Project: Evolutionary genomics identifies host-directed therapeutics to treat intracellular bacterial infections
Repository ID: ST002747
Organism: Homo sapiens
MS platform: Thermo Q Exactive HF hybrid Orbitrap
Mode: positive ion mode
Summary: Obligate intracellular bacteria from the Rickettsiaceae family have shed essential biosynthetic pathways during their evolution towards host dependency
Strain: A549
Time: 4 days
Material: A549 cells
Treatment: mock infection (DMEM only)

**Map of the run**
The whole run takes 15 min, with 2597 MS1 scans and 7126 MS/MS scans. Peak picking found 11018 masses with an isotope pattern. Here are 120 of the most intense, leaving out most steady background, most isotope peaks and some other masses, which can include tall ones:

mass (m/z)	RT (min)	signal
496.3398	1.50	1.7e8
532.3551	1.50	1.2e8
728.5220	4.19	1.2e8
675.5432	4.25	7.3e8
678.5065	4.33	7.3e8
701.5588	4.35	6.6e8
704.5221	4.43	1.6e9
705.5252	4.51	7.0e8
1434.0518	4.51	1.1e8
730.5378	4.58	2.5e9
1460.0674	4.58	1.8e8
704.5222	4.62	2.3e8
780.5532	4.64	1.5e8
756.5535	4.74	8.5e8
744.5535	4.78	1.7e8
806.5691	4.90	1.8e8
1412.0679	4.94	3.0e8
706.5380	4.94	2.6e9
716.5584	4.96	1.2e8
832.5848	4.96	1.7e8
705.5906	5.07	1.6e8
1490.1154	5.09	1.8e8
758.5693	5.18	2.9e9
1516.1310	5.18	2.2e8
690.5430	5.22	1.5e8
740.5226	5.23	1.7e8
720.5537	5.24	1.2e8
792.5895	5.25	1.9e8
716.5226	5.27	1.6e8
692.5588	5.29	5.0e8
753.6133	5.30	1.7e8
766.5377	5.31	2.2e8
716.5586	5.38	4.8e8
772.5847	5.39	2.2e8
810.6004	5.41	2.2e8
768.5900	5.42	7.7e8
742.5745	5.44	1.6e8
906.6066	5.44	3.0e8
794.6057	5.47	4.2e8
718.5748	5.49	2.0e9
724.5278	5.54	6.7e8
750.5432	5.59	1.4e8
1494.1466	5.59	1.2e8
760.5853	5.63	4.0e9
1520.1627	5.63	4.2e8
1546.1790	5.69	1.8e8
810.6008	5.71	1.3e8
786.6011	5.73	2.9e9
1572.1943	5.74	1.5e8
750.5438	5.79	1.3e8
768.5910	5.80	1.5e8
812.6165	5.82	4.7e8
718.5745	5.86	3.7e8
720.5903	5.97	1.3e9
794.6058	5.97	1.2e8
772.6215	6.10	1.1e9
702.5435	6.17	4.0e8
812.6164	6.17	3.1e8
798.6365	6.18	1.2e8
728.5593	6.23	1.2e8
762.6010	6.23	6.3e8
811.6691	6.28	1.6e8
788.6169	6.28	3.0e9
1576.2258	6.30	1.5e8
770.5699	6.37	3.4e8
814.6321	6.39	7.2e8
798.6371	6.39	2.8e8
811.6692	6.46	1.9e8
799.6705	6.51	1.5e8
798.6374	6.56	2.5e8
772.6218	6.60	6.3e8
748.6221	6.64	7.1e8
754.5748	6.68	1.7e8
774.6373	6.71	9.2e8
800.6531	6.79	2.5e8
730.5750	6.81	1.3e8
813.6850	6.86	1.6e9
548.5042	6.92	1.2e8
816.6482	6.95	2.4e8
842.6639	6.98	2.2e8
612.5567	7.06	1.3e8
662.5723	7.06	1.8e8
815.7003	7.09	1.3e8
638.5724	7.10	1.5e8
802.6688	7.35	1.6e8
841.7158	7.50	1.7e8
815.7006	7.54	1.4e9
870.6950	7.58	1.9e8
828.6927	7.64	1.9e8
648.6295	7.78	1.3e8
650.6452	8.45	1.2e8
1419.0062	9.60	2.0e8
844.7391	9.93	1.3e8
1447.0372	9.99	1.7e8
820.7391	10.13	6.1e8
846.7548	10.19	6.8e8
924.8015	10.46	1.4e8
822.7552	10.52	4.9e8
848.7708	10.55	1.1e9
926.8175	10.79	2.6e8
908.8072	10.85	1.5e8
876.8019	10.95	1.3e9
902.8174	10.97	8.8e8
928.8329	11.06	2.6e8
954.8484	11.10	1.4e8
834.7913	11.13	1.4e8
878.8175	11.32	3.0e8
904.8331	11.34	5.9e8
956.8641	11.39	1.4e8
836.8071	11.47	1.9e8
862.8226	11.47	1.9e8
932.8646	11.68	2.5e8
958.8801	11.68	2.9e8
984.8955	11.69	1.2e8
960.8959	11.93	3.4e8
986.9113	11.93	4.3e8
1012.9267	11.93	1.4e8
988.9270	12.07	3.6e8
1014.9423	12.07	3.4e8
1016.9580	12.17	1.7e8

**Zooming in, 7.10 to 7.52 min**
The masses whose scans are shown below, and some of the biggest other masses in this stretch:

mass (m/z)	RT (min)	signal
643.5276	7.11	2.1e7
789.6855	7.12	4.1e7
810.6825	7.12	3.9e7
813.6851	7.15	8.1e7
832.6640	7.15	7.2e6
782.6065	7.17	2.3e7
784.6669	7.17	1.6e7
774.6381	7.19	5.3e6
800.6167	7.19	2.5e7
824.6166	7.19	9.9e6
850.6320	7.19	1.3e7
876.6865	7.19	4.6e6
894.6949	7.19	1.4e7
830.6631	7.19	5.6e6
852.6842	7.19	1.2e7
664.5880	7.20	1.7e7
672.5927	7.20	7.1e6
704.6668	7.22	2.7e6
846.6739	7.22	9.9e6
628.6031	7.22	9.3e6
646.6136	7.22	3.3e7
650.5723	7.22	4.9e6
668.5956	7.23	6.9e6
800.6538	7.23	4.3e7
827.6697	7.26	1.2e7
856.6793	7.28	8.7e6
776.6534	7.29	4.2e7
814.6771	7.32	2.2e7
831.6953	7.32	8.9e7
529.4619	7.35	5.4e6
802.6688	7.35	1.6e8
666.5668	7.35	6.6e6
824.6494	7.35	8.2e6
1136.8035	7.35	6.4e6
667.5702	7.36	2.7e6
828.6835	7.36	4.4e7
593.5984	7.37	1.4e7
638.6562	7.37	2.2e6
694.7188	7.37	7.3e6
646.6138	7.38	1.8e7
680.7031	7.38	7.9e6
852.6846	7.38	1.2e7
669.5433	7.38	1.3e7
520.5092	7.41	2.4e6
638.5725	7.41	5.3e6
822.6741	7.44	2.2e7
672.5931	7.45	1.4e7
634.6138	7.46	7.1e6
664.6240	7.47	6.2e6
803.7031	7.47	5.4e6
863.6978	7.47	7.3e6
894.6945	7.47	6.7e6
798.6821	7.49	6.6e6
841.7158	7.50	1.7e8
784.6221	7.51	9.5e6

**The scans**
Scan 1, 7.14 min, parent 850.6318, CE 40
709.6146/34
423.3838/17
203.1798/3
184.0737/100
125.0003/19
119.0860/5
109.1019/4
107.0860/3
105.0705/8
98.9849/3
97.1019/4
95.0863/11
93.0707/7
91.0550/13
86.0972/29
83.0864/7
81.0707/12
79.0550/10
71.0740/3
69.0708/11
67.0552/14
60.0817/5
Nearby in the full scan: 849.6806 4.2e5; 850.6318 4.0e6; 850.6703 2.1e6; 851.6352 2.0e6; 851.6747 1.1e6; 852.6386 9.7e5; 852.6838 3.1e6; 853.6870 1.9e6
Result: Ion formula C49H89NO8P+; adduct and structure open.
Assigned peaks:
60.0817 C3H10N+
67.0552 C5H7+
69.0708 C5H9+
79.0550 C6H7+
81.0707 C6H9+
83.0864 C6H11+
86.0972 C5H12N+
91.0550 C7H7+
93.0707 C7H9+
95.0863 C7H11+
105.0705 C8H9+
119.0860 C9H11+
125.0003 C2H6O4P+
184.0737 C5H15NO4P+

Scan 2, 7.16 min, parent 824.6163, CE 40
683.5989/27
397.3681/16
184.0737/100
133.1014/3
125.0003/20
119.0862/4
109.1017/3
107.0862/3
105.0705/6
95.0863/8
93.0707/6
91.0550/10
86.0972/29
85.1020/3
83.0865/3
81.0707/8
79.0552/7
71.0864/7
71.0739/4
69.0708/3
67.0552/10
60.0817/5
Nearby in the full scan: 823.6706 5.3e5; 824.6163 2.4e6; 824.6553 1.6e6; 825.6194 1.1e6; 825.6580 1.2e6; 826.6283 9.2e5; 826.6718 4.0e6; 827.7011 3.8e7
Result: Ion formula C47H87NO8P+; adduct and structure open. Class: Glycerophospholipids.
Assigned peaks:
60.0817 C3H10N+
67.0552 C5H7+
71.0864 C5H11+
79.0552 C6H7+
81.0707 C6H9+
86.0972 C5H12N+
91.0550 C7H7+
93.0707 C7H9+
95.0863 C7H11+
105.0705 C8H9+
119.0862 C9H11+
125.0003 C2H6O4P+
184.0737 C5H15NO4P+

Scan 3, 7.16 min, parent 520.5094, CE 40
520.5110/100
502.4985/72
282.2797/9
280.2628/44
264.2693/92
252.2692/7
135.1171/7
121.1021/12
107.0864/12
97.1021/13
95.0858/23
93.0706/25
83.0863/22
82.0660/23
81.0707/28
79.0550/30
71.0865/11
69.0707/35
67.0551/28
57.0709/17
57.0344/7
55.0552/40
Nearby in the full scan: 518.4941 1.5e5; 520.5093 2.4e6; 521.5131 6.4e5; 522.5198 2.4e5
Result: Ion formula C34H66NO2+; adduct and structure open.
Assigned peaks:
55.0552 C4H7+
57.0344 C3H5O+
57.0709 C4H9+
67.0551 C5H7+
69.0707 C5H9+
71.0865 C5H11+
79.0550 C6H7+
81.0707 C6H9+
82.0660 C5H8N+
83.0863 C6H11+
93.0706 C7H9+
95.0858 C7H11+
97.1021 C7H13+
107.0864 C8H11+
121.1021 C9H13+
135.1171 C10H15+
264.2693 C18H34N+
520.5110 precursor

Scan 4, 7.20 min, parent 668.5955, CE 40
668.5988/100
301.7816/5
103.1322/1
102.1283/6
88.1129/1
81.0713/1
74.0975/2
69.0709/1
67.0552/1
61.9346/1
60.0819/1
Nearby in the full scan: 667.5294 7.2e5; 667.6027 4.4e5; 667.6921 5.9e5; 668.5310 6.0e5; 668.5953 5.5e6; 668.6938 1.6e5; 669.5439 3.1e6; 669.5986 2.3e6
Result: Lipid Cer 42:3;O2 (C42H79NO3, [M+Na]+); chains and positions are not fixed. Another ion of the same compound would help confirm this.
Assigned peaks:
60.0819 C3H10N+
67.0552 C5H7+
69.0709 C5H9+
74.0975 C4H12N+
81.0713 C6H9+
88.1129 C5H14N+
102.1283 C6H16N+
668.5988 precursor

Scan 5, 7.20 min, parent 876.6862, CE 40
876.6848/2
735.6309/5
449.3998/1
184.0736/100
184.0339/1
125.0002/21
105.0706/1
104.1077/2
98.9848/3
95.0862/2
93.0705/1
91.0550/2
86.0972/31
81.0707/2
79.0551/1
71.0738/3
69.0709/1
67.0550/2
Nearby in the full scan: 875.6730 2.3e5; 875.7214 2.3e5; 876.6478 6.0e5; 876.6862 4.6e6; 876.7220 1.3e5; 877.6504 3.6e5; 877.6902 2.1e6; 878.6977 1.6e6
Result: [M+H]+ of PC O-44:6, C52H94NO7P (rule-based lipid annotation). Only the total of carbons and double bonds is known.
Assigned peaks:
86.0972 C5H12N+
125.0002 C2H6O4P+
184.0736 C5H15NO4P+
876.6848 precursor

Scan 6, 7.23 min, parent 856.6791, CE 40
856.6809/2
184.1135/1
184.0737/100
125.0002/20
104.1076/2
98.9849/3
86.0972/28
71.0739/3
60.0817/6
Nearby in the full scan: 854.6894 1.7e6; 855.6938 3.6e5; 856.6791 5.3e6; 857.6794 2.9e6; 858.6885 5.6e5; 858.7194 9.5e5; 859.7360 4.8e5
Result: Ion formula C49H95NO8P+; adduct and structure open. Class: Glycerophospholipids.
Assigned peaks:
60.0817 C3H10N+
86.0972 C5H12N+
125.0002 C2H6O4P+
184.0737 C5H15NO4P+
856.6809 precursor

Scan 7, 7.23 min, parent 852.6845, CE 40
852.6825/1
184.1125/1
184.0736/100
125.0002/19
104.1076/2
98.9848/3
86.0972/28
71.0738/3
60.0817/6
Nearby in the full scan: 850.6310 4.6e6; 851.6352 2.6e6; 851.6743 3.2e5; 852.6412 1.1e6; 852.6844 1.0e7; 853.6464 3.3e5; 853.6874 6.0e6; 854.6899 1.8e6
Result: ether phosphatidylcholine; PC O-42:4; C50H94NO7P; [M+H]+. Only the total of carbons and double bonds is known.
Assigned peaks:
60.0817 C3H10N+
86.0972 C5H12N+
125.0002 C2H6O4P+
184.0736 C5H15NO4P+
852.6825 precursor

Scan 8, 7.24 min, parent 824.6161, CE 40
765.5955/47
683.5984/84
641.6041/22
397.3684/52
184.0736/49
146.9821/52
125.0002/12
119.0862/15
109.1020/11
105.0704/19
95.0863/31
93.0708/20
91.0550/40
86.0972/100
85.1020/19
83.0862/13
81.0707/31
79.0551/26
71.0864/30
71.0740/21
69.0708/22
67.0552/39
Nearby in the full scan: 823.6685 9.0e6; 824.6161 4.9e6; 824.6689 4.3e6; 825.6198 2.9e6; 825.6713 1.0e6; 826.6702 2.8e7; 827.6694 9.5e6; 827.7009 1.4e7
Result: Ion formula C47H87NO8P+; adduct and structure open.
Assigned peaks:
67.0552 C5H7+
69.0708 C5H9+
71.0864 C5H11+
79.0551 C6H7+
81.0707 C6H9+
83.0862 C6H11+
85.1020 C6H13+
86.0972 C5H12N+
91.0550 C7H7+
93.0708 C7H9+
95.0863 C7H11+
105.0704 C8H9+
109.1020 C8H13+
119.0862 C9H11+
125.0002 C2H6O4P+
184.0736 C5H15NO4P+
641.6041 C40H82O3P+

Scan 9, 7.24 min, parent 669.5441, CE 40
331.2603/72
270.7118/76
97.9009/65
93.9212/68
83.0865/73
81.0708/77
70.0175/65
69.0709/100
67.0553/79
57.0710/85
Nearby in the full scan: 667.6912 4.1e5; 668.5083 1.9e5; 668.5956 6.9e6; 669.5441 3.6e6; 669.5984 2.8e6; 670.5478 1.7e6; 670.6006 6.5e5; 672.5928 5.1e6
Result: Best ion formula, uncertain: C41H74NaO5+.
Assigned peaks:
57.0710 C4H9+
67.0553 C5H7+
69.0709 C5H9+
81.0708 C6H9+
83.0865 C6H11+

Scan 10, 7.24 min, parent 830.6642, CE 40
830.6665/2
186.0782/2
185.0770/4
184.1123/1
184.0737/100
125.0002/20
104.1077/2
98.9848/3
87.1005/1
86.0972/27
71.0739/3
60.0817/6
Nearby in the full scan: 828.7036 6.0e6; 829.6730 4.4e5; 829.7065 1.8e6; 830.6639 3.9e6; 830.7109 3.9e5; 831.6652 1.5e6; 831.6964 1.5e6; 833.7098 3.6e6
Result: Level 3: PC 39:1 | C47H92NO8P | [M+H]+. Sum composition; the individual chains are not resolved.
Assigned peaks:
60.0817 C3H10N+
86.0972 C5H12N+
125.0002 C2H6O4P+
184.0737 C5H15NO4P+
830.6665 precursor

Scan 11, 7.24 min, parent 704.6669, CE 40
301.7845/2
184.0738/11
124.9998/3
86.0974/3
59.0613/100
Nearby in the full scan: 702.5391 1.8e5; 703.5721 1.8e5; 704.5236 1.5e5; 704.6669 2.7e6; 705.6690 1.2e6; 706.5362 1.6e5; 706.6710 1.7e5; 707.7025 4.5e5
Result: Low-mass fragments fit 59.0613 C2H7N2+. Tentative formulas, best first: C44H86N3O3+ 0.41.

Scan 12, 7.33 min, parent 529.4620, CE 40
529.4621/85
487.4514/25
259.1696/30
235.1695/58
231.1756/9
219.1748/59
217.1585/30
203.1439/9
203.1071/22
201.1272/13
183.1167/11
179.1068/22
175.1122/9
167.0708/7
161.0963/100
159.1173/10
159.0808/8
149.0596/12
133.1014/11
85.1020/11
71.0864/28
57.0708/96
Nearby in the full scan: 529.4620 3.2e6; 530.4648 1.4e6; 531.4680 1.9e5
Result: Best ion formula, uncertain: C35H61O3+.
Assigned peaks:
57.0708 C4H9+
71.0864 C5H11+
85.1020 C6H13+
133.1014 C10H13+
159.0808 C11H11O+
159.1173 C12H15+
161.0963 C11H13O+
167.0708 C9H11O3+
175.1122 C12H15O+
179.1068 C11H15O2+
203.1071 C13H15O2+
203.1439 C14H19O+
219.1748 C15H23O+
231.1756 C16H23O+
529.4621 precursor

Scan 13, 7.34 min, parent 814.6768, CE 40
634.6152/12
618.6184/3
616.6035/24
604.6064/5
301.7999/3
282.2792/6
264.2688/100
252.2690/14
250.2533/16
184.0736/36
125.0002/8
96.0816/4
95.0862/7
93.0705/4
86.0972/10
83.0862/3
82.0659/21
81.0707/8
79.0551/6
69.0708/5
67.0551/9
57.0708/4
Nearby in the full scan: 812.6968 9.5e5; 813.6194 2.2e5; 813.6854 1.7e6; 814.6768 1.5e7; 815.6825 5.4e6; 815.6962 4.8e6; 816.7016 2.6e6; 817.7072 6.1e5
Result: Low-mass fragments fit 95.0862 C7H11+, 86.0972 C5H12N+, 82.0659 C5H8N+, 81.0707 C6H9+, 79.0551 C6H7+, 69.0708 C5H9+, 67.0551 C5H7+.

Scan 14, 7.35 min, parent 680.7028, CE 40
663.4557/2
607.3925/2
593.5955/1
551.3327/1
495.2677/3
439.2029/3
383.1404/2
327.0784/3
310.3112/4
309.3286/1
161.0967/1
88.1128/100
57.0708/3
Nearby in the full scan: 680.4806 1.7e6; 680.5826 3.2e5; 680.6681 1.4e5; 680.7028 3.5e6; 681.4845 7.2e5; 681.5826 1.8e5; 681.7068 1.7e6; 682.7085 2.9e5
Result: Low-mass fragments fit 88.1128 C5H14N+. Tentative formulas, best first: C43H90N3O2+ 0.55.

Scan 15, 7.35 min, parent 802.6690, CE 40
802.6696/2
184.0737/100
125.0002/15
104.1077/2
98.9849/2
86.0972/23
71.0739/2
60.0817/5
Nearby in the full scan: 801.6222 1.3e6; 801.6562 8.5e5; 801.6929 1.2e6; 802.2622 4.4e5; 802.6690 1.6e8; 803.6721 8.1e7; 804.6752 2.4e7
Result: ether phosphatidylcholine; PC O-38:1; C46H92NO7P; [M+H]+. Sum composition; the individual chains are not resolved.
Assigned peaks:
60.0817 C3H10N+
86.0972 C5H12N+
125.0002 C2H6O4P+
184.0737 C5H15NO4P+
802.6696 precursor

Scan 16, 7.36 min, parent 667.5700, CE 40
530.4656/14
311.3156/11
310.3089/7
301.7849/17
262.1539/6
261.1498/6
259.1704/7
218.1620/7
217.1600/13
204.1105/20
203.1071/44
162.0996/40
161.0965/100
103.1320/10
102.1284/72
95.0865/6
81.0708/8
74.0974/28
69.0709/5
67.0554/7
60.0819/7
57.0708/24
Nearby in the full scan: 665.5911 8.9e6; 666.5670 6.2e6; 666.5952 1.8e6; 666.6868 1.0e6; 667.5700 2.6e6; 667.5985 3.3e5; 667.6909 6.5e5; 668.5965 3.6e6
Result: Low-mass fragments fit 102.1284 C6H16N+, 95.0865 C7H11+, 81.0708 C6H9+, 74.0974 C4H12N+.

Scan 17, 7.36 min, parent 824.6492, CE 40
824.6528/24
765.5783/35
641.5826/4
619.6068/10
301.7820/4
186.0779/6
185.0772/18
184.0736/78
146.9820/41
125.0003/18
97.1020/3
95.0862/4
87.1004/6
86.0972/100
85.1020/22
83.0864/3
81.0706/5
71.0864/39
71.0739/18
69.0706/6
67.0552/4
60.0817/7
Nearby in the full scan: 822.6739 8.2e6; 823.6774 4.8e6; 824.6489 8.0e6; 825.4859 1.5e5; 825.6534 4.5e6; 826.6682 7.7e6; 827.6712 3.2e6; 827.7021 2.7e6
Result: Comes out with scan 15, and together they fit one molecule, C46H92NO7P, as [M+H]+ there and [M+Na]+ here. Without that clue: C48H91NO7P+; most likely C48H90NO7P as [M+H]+. No structure assigned. Class: Glycerophospholipids.
Assigned peaks:
60.0817 C3H10N+
69.0706 C5H9+
71.0864 C5H11+
81.0706 C6H9+
85.1020 C6H13+
86.0972 C5H12N+
95.0862 C7H11+
125.0003 C2H6O4P+
184.0736 C5H15NO4P+
619.6068 C41H79O3+
824.6528 precursor

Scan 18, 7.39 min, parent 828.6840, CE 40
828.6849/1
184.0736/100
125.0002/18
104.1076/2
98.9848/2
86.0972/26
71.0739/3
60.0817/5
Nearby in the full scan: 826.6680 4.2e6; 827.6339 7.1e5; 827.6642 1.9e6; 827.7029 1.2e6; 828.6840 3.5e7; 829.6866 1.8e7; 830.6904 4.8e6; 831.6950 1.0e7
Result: [M+H]+ of PC O-40:2, C48H94NO7P (rule-based lipid annotation). Sum composition; the individual chains are not resolved.
Assigned peaks:
60.0817 C3H10N+
86.0972 C5H12N+
125.0002 C2H6O4P+
184.0736 C5H15NO4P+
828.6849 precursor

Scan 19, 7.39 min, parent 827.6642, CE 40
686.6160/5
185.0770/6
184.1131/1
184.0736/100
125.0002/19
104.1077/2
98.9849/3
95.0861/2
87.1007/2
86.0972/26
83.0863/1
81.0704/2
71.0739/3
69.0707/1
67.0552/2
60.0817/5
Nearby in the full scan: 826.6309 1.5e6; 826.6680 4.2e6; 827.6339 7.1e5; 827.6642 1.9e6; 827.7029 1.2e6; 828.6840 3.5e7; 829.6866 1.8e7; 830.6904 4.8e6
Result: Low-mass fragments fit 86.0972 C5H12N+, 60.0817 C3H10N+. The spectrum may be mixed.

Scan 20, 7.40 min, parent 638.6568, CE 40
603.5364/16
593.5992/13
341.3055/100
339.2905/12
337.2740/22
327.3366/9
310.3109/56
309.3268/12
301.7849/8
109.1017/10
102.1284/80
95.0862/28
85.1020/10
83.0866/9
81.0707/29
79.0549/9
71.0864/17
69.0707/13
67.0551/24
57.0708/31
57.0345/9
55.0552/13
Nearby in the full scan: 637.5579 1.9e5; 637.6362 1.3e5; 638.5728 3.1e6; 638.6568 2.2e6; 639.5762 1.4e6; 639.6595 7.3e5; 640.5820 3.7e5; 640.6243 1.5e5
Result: Low-mass fragments fit 109.1017 C8H13+, 102.1284 C6H16N+, 95.0862 C7H11+, 85.1020 C6H13+, 83.0866 C6H11+, 81.0707 C6H9+, 79.0549 C6H7+, 71.0864 C5H11+, 69.0707 C5H9+, 67.0551 C5H7+, 57.0708 C4H9+. The spectrum may be mixed.

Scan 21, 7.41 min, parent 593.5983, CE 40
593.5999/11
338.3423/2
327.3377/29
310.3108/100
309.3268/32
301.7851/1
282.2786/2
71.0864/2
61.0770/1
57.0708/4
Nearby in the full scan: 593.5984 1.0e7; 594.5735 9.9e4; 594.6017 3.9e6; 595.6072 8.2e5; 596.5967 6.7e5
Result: Ion formula C38H77N2O2+; adduct and structure open.

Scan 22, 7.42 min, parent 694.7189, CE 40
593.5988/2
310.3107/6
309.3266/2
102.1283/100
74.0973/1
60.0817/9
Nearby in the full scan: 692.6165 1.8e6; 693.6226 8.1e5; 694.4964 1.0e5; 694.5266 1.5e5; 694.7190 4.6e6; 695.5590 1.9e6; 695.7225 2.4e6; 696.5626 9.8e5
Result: Low-mass fragments fit 102.1283 C6H16N+, 60.0817 C3H10N+. Tentative formulas, best first: C44H92N3O2+ 0.42.

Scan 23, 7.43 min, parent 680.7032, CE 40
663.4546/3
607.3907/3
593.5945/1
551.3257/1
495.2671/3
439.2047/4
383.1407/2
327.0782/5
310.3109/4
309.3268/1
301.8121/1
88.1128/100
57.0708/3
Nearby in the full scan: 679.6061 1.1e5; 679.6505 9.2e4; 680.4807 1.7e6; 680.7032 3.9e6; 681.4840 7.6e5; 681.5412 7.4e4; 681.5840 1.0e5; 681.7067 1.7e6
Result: Low-mass fragments fit 88.1128 C5H14N+. Tentative formulas, best first: C43H90N3O2+ 0.12.

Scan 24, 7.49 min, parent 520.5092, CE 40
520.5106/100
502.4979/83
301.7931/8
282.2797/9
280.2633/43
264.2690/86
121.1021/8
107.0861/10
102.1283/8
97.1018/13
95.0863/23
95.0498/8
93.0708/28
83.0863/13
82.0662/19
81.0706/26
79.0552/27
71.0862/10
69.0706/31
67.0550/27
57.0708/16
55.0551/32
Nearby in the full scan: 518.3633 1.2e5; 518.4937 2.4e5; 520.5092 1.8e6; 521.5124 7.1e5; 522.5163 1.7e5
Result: Ion formula C34H66NO2+; adduct and structure open.
Assigned peaks:
55.0551 C4H7+
57.0708 C4H9+
67.0550 C5H7+
69.0706 C5H9+
71.0862 C5H11+
79.0552 C6H7+
81.0706 C6H9+
82.0662 C5H8N+
83.0863 C6H11+
93.0708 C7H9+
95.0498 C6H7O+
95.0863 C7H11+
97.1018 C7H13+
102.1283 C6H16N+
107.0861 C8H11+
121.1021 C9H13+
520.5106 precursor

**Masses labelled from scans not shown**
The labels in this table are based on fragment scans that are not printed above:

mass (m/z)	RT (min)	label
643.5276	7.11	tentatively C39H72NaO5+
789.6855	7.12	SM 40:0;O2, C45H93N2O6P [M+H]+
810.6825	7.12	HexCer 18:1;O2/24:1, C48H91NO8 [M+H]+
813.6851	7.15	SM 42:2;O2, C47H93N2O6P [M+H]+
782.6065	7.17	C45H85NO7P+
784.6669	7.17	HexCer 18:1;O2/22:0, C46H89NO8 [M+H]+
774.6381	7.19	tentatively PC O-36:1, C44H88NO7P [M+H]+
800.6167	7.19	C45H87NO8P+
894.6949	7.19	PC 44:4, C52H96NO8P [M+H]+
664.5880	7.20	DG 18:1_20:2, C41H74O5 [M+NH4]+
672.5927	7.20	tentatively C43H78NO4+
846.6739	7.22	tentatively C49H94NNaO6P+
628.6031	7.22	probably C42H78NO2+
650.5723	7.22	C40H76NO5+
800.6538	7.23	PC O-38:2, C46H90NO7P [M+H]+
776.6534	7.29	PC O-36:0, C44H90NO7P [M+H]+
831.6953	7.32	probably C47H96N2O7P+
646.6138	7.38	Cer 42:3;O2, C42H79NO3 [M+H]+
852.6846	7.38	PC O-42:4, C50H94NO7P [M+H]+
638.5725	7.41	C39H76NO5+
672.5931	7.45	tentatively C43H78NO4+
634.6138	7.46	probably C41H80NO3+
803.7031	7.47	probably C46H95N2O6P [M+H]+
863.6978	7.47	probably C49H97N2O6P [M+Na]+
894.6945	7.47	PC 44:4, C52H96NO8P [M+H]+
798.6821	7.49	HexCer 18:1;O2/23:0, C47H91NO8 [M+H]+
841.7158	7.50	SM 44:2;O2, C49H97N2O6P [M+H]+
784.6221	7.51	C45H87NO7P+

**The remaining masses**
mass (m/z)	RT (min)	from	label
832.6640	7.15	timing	probably [M+Na]+ of the molecule that gives 810.6825 (HexCer 18:1;O2/24:1)
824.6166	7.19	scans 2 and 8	C47H87NO8P+
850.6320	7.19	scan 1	C49H89NO8P+
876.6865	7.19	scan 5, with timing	PC O-44:6, C52H94NO7P [M+H]+, though it may just be [M+H-H2O]+ of the molecule that gives 894.6949 (PC 44:4)
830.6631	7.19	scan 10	PC 39:1, C47H92NO8P [M+H]+
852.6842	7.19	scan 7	PC O-42:4, C50H94NO7P [M+H]+
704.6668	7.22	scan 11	unknown
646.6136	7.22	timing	probably [M+H]+ of the molecule that gives 668.5956 (likely Cer 42:3;O2)
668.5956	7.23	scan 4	likely Cer 42:3;O2, C42H79NO3 [M+Na]+
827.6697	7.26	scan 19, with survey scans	probably an isotope peak of 826.6700
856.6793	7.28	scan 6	C49H95NO8P+
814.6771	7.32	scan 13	unknown
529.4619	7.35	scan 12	tentatively C35H61O3+
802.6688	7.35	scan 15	PC O-38:1, C46H92NO7P [M+H]+
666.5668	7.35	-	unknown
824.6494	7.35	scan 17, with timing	probably C48H90NO7P [M+H]+, though it may just be [M+Na]+ of the molecule that gives 802.6688 (PC O-38:1)
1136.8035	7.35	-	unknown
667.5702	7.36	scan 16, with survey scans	probably an isotope peak of 666.5668
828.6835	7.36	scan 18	PC O-40:2, C48H94NO7P [M+H]+
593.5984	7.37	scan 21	probably C38H77N2O2+
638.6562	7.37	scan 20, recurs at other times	unknown (perhaps background, or a peak's tail)
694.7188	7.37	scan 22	unknown
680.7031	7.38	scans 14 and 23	unknown
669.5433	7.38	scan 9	tentatively C41H74NaO5+
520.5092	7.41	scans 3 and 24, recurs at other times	C34H66NO2+ (perhaps background, or a peak's tail)
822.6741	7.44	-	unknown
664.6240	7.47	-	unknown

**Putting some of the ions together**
- At 7.12 min, 2 masses probably come from one molecule, HexCer 18:1;O2/24:1 (C48H91NO8): 810.6825 [M+H]+ and 832.6640 [M+Na]+.
- At 7.23 min, 2 masses probably come from one molecule, likely Cer 42:3;O2 (C42H79NO3): 668.5956 [M+Na]+ and 646.6136 [M+H]+.